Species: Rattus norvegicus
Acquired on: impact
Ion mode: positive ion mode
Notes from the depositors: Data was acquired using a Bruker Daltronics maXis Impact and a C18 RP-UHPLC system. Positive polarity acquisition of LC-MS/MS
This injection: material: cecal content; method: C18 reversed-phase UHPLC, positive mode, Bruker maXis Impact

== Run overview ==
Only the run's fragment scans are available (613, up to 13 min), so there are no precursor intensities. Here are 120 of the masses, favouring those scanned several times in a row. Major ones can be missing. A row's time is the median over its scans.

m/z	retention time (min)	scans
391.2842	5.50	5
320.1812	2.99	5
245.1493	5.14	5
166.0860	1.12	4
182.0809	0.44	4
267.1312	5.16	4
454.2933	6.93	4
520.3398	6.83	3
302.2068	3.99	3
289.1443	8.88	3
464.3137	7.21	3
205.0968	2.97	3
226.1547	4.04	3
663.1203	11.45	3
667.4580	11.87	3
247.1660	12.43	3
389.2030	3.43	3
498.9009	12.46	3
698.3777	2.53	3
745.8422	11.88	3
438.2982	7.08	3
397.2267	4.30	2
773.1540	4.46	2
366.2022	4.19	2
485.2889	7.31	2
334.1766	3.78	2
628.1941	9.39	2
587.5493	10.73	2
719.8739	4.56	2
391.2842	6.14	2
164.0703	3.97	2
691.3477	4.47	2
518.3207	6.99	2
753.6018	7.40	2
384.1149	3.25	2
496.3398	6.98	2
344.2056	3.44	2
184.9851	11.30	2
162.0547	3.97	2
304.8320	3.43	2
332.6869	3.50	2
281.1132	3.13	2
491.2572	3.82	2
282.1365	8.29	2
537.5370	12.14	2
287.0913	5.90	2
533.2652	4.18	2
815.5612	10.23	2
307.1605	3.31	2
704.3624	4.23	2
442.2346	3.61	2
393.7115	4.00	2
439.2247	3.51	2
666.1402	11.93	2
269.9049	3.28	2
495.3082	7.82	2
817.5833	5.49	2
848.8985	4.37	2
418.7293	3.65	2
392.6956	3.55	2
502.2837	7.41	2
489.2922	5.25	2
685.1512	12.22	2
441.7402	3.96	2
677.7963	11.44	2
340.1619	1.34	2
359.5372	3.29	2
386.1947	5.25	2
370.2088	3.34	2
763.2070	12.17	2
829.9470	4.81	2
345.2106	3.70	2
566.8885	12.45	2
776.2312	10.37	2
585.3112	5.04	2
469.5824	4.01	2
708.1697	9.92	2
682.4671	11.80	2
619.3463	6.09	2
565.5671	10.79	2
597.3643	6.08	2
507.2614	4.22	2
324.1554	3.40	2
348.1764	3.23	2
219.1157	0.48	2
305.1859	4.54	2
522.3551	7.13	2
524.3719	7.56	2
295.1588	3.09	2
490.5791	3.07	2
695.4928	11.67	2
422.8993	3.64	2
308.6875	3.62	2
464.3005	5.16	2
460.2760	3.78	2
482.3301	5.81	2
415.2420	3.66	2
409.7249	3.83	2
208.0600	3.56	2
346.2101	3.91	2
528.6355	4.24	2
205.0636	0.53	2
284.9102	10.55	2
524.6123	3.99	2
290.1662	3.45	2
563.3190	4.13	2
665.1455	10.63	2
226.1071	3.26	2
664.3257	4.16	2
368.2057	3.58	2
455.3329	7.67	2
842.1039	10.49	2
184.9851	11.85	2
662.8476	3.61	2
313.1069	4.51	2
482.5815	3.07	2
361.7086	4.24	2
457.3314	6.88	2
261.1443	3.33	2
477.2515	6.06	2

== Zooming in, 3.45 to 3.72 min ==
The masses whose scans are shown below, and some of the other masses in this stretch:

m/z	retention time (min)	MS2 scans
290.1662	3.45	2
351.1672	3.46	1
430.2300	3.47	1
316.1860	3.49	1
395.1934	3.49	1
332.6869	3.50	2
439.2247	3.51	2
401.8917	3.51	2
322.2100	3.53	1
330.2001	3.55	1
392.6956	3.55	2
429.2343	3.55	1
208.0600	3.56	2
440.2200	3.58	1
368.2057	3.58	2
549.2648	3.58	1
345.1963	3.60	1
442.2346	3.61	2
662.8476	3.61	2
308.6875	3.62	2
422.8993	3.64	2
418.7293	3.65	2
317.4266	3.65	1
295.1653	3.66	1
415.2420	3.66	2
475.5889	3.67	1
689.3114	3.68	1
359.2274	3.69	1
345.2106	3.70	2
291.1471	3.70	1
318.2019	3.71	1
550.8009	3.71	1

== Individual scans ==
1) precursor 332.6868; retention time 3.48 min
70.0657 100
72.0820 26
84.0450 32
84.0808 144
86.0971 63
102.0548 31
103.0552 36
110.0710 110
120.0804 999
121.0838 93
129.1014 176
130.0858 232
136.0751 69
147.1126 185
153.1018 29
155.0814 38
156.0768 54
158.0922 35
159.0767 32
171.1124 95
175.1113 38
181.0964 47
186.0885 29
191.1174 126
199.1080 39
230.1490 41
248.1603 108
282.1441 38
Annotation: By mass alone: 120.0804 C8H10N+, 110.0710 C5H8N3+, 86.0971 C5H12N+, 84.0808 C5H10N+, 70.0657 C4H8N+. Often a marker: 120.0804 (phenylalanine immonium); isomers are possible.

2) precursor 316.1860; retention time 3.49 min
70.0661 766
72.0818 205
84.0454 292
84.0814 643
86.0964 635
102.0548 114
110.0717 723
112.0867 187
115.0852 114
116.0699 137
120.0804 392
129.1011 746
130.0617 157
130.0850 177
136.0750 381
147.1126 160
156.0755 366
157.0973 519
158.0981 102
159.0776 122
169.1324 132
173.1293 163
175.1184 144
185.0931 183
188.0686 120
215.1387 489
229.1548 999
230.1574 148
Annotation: Ion C14H26N3O5+, likely [M+H]+ of C14H25N3O5; structure open. Estimated probability 0.88.
Annotated peaks: 84.0814 = C5H10N+; 86.0964 = C5H12N+; 102.0548 = C4H8NO2+; 110.0717 = C5H8N3+; 112.0867 = C5H10N3+; 116.0699 = C5H10NO2+; 120.0804 = C8H10N+; 129.1011 = C6H13N2O+; 130.0617 = C4H8N3O2+; 136.0750 = C8H10NO+; 147.1126 = C6H15N2O2+; 157.0973 = C7H13N2O2+; 169.1324 = C9H17N2O+; 215.1387 = C10H19N2O3+; 229.1548 = C11H21N2O3+ loss of C3H5NO2

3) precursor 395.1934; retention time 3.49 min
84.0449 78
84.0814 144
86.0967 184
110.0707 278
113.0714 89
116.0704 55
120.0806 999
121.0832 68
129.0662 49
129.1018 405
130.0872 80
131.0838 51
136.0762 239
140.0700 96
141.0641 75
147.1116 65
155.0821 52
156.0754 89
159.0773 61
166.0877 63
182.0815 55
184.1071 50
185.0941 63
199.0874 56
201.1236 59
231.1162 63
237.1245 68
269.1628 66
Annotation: By mass alone: 136.0762 C8H10NO+, 120.0806 C8H10N+, 116.0704 C5H10NO2+, 113.0714 C5H9N2O+, 110.0707 C5H8N3+, 86.0967 C5H12N+, 84.0814 C5H10N+, 84.0449 C4H6NO+. Often a marker: 136.0762 (tyrosine immonium), 120.0806 (phenylalanine immonium), 110.0707 (histidine immonium); isomers are possible.

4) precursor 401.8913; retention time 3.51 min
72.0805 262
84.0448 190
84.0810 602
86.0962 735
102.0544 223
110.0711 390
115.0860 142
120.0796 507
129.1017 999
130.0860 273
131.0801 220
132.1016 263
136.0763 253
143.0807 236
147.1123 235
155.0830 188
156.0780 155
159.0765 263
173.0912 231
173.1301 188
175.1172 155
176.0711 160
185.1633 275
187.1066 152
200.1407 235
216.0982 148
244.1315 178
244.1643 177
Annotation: By mass alone: 173.0912 C7H13N2O3+, 147.1123 C6H15N2O2+, 143.0807 C6H11N2O2+, 136.0763 C8H10NO+, 115.0860 C5H11N2O+, 102.0544 C4H8NO2+, 86.0962 C5H12N+, 84.0810 C5H10N+, 84.0448 C4H6NO+, 72.0805 C4H10N+. Often a marker: 136.0763 (tyrosine immonium), 86.0962 (leucine or isoleucine immonium), 84.0810 (lysine or pipecolate immonium); isomers are possible.

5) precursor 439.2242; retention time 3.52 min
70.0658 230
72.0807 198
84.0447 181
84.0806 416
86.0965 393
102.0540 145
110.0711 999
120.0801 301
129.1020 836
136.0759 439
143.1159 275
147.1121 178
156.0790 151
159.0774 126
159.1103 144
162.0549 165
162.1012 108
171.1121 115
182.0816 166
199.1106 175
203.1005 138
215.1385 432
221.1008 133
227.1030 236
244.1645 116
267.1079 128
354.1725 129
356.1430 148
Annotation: By mass alone: 147.1121 C6H15N2O2+, 136.0759 C8H10NO+, 120.0801 C8H10N+, 102.0540 C4H8NO2+, 86.0965 C5H12N+, 84.0806 C5H10N+, 84.0447 C4H6NO+, 72.0807 C4H10N+, 70.0658 C4H8N+. Often a marker: 136.0759 (tyrosine immonium), 120.0801 (phenylalanine immonium), 86.0965 (leucine or isoleucine immonium); isomers are possible.

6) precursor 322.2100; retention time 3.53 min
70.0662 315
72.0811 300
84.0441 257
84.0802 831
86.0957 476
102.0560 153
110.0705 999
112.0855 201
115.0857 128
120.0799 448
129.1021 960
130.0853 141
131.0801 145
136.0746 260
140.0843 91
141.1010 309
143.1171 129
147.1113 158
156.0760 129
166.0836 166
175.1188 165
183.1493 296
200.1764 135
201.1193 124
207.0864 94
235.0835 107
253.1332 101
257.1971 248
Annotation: By mass alone: 156.0760 C6H10N3O2+, 129.1021 C6H13N2O+, 120.0799 C8H10N+, 115.0857 C5H11N2O+, 110.0705 C5H8N3+, 86.0957 C5H12N+, 84.0802 C5H10N+, 84.0441 C4H6NO+, 72.0811 C4H10N+. Often a marker: 120.0799 (phenylalanine immonium), 110.0705 (histidine immonium), 86.0957 (leucine or isoleucine immonium); isomers are possible.

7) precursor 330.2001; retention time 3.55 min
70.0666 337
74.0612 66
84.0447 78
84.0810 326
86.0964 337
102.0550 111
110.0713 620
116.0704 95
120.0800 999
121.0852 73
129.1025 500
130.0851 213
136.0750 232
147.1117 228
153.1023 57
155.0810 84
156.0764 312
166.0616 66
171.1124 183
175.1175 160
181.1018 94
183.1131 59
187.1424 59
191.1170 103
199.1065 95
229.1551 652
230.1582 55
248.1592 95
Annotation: Ion C15H28N3O5+, likely [M+H]+ of C15H27N3O5; structure open. Estimated probability 0.97.
Annotated peaks: 84.0447 = C4H6NO+; 84.0810 = C5H10N+; 86.0964 = C5H12N+; 102.0550 = C4H8NO2+; 110.0713 = C5H8N3+; 116.0704 = C5H10NO2+; 120.0800 = C8H10N+; 129.1025 = C6H13N2O+; 130.0851 = C6H12NO2+; 136.0750 = C8H10NO+; 147.1117 = C6H15N2O2+; 153.1023 = C8H13N2O+; 155.0810 = C7H11N2O2+; 156.0764 = C6H10N3O2+; 166.0616 = C7H8N3O2+; 171.1124 = C8H15N2O2+; 181.1018 = C14H13+; 183.1131 = C9H15N2O2+; 199.1065 = C9H15N2O3+; 229.1551 = C11H21N2O3+; 248.1592 = C10H22N3O4+ loss of C5H6O
Ranked candidates for C15H27N3O5 [M+H]+: Thr-Pro-Ile, CCC(C)C(NC(=O)C1CCCN1C(=O)C(N)C(C)O)C(=O)O 14%; Thr-Pro-Leu, CC(C)CC(NC(=O)C1CCCN1C(=O)C(N)C(C)O)C(=O)O 7%; not listed 79%

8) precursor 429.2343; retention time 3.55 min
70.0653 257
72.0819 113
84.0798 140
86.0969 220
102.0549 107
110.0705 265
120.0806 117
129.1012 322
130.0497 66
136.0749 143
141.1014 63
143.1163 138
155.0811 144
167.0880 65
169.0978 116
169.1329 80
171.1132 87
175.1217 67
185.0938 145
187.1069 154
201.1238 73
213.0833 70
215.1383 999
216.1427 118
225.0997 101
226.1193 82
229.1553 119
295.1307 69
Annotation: Ion C19H33N4O7+, likely [M+H]+ of C19H32N4O7; structure open. Estimated probability 0.95.
Annotated peaks: 70.0653 = C4H8N+; 84.0798 = C5H10N+; 86.0969 = C5H12N+; 102.0549 = C4H8NO2+; 110.0705 = C5H8N3+; 120.0806 = C8H10N+; 129.1012 = C6H13N2O+; 130.0497 = C5H8NO3+; 136.0749 = C8H10NO+; 141.1014 = C7H13N2O+; 155.0811 = C7H11N2O2+; 169.0978 = C8H13N2O2+; 169.1329 = C9H17N2O+; 171.1132 = C8H15N2O2+; 185.0938 = C11H11N3+•; 187.1069 = C8H15N2O3+; 201.1238 = C9H17N2O3+; 213.0833 = C4H13N4O6+; 215.1383 = C10H19N2O3+; 225.0997 = C11H15NO4+•; 229.1553 = C11H21N2O3+
Ranked candidates for C19H32N4O7 [M+H]+: CC(C)C(N)C(=O)NC(CC(=O)O)C(=O)N1CCCC1C(=O)NC(C(=O)O)C(C)C (in silico) 17%; CC(C)C(NC(=O)C1CCCN1C(=O)C(NC(=O)C(N)CC(=O)O)C(C)C)C(=O)O (in silico) 3%; not listed 80%

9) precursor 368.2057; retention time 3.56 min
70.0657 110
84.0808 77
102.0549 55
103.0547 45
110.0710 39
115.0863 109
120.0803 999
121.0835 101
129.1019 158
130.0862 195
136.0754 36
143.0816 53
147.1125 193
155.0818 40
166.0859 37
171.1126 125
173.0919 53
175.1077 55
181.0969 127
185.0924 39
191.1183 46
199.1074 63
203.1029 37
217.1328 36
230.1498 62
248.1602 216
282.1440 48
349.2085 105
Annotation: By mass alone: 147.1125 C6H15N2O2+, 130.0862 C6H12NO2+, 120.0803 C8H10N+, 115.0863 C5H11N2O+, 102.0549 C4H8NO2+, 84.0808 C5H10N+, 70.0657 C4H8N+. Often a marker: 120.0803 (phenylalanine immonium); isomers are possible.

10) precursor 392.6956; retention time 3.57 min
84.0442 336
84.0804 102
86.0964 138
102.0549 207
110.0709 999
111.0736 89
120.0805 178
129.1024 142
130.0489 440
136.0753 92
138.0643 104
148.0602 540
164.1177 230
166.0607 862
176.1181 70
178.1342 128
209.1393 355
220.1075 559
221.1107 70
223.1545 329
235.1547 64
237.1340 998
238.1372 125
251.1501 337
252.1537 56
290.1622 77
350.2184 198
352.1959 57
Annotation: By mass alone: 164.1177 C9H14N3+, 130.0489 C5H8NO3+, 129.1024 C6H13N2O+, 120.0805 C8H10N+, 110.0709 C5H8N3+, 102.0549 C4H8NO2+, 86.0964 C5H12N+, 84.0804 C5H10N+, 84.0442 C4H6NO+. Often a marker: 120.0805 (phenylalanine immonium), 110.0709 (histidine immonium), 84.0442 (glutamate or glutamine fragment); isomers are possible.

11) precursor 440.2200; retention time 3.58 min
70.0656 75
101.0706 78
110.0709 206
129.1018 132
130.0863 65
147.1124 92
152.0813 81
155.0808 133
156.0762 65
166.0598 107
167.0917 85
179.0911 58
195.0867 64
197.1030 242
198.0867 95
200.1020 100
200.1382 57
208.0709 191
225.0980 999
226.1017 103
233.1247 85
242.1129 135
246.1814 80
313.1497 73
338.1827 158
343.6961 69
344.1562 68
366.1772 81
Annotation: By mass alone: 156.0762 C6H10N3O2+, 152.0813 C7H10N3O+, 147.1124 C6H15N2O2+, 130.0863 C6H12NO2+, 110.0709 C5H8N3+, 101.0706 C4H9N2O+, 70.0656 C4H8N+. Often a marker: 110.0709 (histidine immonium); isomers are possible.

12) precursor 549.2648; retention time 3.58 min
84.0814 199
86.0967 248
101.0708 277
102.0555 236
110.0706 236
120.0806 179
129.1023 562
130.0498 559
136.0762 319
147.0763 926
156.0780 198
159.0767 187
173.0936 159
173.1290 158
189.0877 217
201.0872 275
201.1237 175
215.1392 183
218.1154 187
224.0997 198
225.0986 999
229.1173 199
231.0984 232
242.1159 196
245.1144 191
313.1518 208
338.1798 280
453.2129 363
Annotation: By mass alone: 147.0763 C5H11N2O3+, 136.0762 C8H10NO+, 130.0498 C5H8NO3+, 129.1023 C6H13N2O+, 120.0806 C8H10N+, 110.0706 C5H8N3+, 102.0555 C4H8NO2+, 101.0708 C4H9N2O+, 86.0967 C5H12N+, 84.0814 C5H10N+. Often a marker: 136.0762 (tyrosine immonium), 120.0806 (phenylalanine immonium), 110.0706 (histidine immonium); isomers are possible. Ranked ion formulas (unconfirmed): C24H41N2O12+, score 0.20.

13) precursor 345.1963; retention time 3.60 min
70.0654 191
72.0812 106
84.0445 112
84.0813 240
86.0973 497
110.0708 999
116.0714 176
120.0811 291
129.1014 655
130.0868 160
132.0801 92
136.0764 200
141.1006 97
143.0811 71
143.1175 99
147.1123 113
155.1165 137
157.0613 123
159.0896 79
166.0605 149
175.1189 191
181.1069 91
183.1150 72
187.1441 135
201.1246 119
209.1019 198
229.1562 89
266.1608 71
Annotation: By mass alone: 147.1123 C6H15N2O2+, 143.0811 C6H11N2O2+, 132.0801 C9H10N+, 130.0868 C6H12NO2+, 120.0811 C8H10N+, 110.0708 C5H8N3+, 84.0813 C5H10N+, 84.0445 C4H6NO+, 72.0812 C4H10N+, 70.0654 C4H8N+. Often a marker: 120.0811 (phenylalanine immonium), 110.0708 (histidine immonium), 84.0813 (lysine or pipecolate immonium); isomers are possible.

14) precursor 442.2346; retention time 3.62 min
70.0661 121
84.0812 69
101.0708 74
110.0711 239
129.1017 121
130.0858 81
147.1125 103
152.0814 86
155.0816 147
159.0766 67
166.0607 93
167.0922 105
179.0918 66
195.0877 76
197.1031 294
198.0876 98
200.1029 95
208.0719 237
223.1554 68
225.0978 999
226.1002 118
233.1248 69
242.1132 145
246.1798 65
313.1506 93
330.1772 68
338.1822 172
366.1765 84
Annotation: By mass alone: 152.0814 C7H10N3O+, 147.1125 C6H15N2O2+, 101.0708 C4H9N2O+, 84.0812 C5H10N+.

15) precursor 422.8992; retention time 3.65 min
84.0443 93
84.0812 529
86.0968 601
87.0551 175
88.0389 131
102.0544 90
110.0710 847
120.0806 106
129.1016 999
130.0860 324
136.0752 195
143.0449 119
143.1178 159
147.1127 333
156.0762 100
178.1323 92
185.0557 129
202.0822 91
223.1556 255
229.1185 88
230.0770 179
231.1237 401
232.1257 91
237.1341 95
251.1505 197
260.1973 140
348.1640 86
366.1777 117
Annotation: By mass alone: 156.0762 C6H10N3O2+, 147.1127 C6H15N2O2+, 143.1178 C7H15N2O+, 143.0449 C5H7N2O3+, 120.0806 C8H10N+, 110.0710 C5H8N3+, 102.0544 C4H8NO2+, 88.0389 C3H6NO2+, 87.0551 C3H7N2O+, 86.0968 C5H12N+, 84.0812 C5H10N+, 84.0443 C4H6NO+. Often a marker: 110.0710 (histidine immonium), 84.0812 (lysine or pipecolate immonium); isomers are possible.

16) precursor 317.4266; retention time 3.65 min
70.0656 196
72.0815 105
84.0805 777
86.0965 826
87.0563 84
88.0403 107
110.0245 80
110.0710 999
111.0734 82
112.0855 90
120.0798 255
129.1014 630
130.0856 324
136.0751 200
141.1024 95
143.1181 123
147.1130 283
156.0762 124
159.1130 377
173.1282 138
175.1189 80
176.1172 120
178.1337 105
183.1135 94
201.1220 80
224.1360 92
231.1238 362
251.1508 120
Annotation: By mass alone: 110.0710 C5H8N3+, 86.0965 C5H12N+, 84.0805 C5H10N+, 72.0815 C4H10N+, 70.0656 C4H8N+. Often a marker: 110.0710 (histidine immonium), 86.0965 (leucine or isoleucine immonium), 84.0805 (lysine or pipecolate immonium); isomers are possible.

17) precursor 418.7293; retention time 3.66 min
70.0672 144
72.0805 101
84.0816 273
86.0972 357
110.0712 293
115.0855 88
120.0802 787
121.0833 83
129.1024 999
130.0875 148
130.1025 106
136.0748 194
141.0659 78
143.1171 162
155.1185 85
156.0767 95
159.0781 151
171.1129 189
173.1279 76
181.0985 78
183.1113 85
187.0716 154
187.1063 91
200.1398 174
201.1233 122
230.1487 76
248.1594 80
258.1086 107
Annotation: By mass alone: 155.1185 C8H15N2O+, 129.1024 C6H13N2O+, 120.0802 C8H10N+, 86.0972 C5H12N+, 72.0805 C4H10N+. Often a marker: 120.0802 (phenylalanine immonium), 86.0972 (leucine or isoleucine immonium); isomers are possible.

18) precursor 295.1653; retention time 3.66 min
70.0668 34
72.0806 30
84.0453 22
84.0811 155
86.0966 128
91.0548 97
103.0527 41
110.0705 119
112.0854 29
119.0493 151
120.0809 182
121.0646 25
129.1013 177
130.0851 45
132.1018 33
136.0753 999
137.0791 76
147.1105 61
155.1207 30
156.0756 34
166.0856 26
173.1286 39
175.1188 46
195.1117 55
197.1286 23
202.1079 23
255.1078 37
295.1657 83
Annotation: Tentative: H-Tyr-Ile-OH (C15H22N2O4, [M+H]+), CCC(C)C(NC(=O)C(N)Cc1ccc(O)cc1)C(=O)O, or a close isomer. The spectrum does not separate it from H-Tyr-Leu-OH (CC(C)CC(NC(=O)C(N)Cc1ccc(O)cc1)C(=O)O). (Carboxylic acids and derivatives).
Annotated peaks: 72.0806 = C4H10N+; 84.0811 = C5H10N+; 86.0966 = C5H12N+; 91.0548 = C7H7+; 119.0493 = C8H7O+; 120.0809 = C8H10N+; 121.0646 = C8H9O+; 129.1013 = C6H13N2O+; 136.0753 = C8H10NO+; 195.1117 = C10H15N2O2+; 197.1286 = C10H17N2O2+ loss of C5H6O2; 295.1657 = C15H23N2O4+ precursor

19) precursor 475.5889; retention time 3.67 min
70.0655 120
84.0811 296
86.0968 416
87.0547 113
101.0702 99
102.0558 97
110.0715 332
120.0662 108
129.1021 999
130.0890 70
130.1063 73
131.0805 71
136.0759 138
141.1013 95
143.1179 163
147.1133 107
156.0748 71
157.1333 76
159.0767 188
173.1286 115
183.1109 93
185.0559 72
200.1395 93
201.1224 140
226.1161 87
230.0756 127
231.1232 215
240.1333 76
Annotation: By mass alone: 143.1179 C7H15N2O+, 136.0759 C8H10NO+, 131.0805 C5H11N2O2+, 129.1021 C6H13N2O+, 120.0662 C4H10NO3+, 101.0702 C4H9N2O+, 87.0547 C3H7N2O+, 86.0968 C5H12N+, 84.0811 C5H10N+, 70.0655 C4H8N+. Often a marker: 86.0968 (leucine or isoleucine immonium), 84.0811 (lysine or pipecolate immonium); isomers are possible.

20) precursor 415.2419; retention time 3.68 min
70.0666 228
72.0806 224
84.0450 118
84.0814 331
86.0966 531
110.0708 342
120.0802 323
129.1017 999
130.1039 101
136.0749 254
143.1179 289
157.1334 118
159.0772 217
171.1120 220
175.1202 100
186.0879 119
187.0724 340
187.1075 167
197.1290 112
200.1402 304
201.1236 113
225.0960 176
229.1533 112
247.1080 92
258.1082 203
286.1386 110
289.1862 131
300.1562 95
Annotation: By mass alone: 157.1334 C8H17N2O+, 143.1179 C7H15N2O+, 120.0802 C8H10N+, 110.0708 C5H8N3+, 86.0966 C5H12N+, 84.0814 C5H10N+, 84.0450 C4H6NO+, 72.0806 C4H10N+. Often a marker: 120.0802 (phenylalanine immonium), 110.0708 (histidine immonium), 86.0966 (leucine or isoleucine immonium); isomers are possible. Ranked ion formulas (unconfirmed): C19H32N6NaO3+, score 0.24.

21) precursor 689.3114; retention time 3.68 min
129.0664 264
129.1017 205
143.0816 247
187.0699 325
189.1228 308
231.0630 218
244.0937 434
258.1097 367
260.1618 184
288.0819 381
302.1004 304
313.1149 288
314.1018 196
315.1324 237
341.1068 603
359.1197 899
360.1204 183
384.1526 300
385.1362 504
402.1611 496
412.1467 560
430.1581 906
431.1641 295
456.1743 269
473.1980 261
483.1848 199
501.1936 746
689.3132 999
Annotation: Best ion formula, uncertain: C27H45N8O13+. Estimated probability 0.69.
Annotated peaks: 129.0664 = C5H9N2O2+; 129.1017 = C6H13N2O+; 143.0816 = C6H11N2O2+; 187.0699 = C5H9N5O3+•; 189.1228 = C8H17N2O3+; 231.0630 = C9H7N6O2+; 258.1097 = C11H12N7O+; 260.1618 = C12H18N7+; 412.1467 = C16H22N5O8+; 689.3132 = C27H45N8O13+ precursor

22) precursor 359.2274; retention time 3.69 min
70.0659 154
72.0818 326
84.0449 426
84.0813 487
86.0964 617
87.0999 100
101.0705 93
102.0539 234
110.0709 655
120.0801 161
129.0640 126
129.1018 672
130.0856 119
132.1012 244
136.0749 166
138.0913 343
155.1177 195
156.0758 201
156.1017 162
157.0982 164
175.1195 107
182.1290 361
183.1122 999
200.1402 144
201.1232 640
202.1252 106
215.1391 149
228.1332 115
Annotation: Ion C16H31N4O5+, likely [M+H]+ of C16H30N4O5; structure open. Estimated probability 0.72.
Annotated peaks: 70.0659 = C4H8N+; 84.0449 = C4H6NO+; 84.0813 = C5H10N+; 86.0964 = C5H12N+; 101.0705 = C4H9N2O+; 102.0539 = C4H8NO2+; 110.0709 = C5H8N3+; 120.0801 = C8H10N+; 129.1018 = C6H13N2O+; 130.0856 = C6H12NO2+; 132.1012 = C6H14NO2+; 136.0749 = C8H10NO+; 138.0913 = C8H12NO+; 155.1177 = C8H15N2O+; 156.0758 = C6H10N3O2+; 156.1017 = C8H14NO2+; 175.1195 = C6H15N4O2+; 182.1290 = C9H16N3O+; 183.1122 = C9H15N2O2+; 201.1232 = C9H17N2O3+; 215.1391 = C10H19N2O3+; 228.1332 = C10H18N3O3+

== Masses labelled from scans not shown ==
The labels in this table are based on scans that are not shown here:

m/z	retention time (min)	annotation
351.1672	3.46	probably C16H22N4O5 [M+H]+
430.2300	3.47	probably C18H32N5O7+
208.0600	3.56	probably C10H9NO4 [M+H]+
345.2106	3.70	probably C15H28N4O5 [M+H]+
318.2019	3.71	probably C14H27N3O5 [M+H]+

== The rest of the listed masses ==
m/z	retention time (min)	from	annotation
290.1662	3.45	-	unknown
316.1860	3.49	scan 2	probably C14H25N3O5 [M+H]+
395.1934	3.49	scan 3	unknown
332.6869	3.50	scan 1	unknown
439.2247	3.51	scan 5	unknown
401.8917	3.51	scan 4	unknown
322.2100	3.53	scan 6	unknown
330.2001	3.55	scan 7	probably C15H27N3O5 [M+H]+
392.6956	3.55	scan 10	unknown
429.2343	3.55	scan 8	probably C19H32N4O7 [M+H]+
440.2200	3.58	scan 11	unknown
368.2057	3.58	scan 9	unknown
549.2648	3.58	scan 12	unknown
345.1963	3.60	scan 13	unknown
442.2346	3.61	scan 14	unknown
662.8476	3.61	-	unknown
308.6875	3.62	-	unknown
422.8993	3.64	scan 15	unknown
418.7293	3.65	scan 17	unknown
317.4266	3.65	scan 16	unknown
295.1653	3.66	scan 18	tentatively H-Tyr-Ile-OH or an isomer, C15H22N2O4 [M+H]+
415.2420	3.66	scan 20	unknown
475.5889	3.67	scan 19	unknown
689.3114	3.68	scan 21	tentatively C27H45N8O13+
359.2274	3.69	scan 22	probably C16H30N4O5 [M+H]+
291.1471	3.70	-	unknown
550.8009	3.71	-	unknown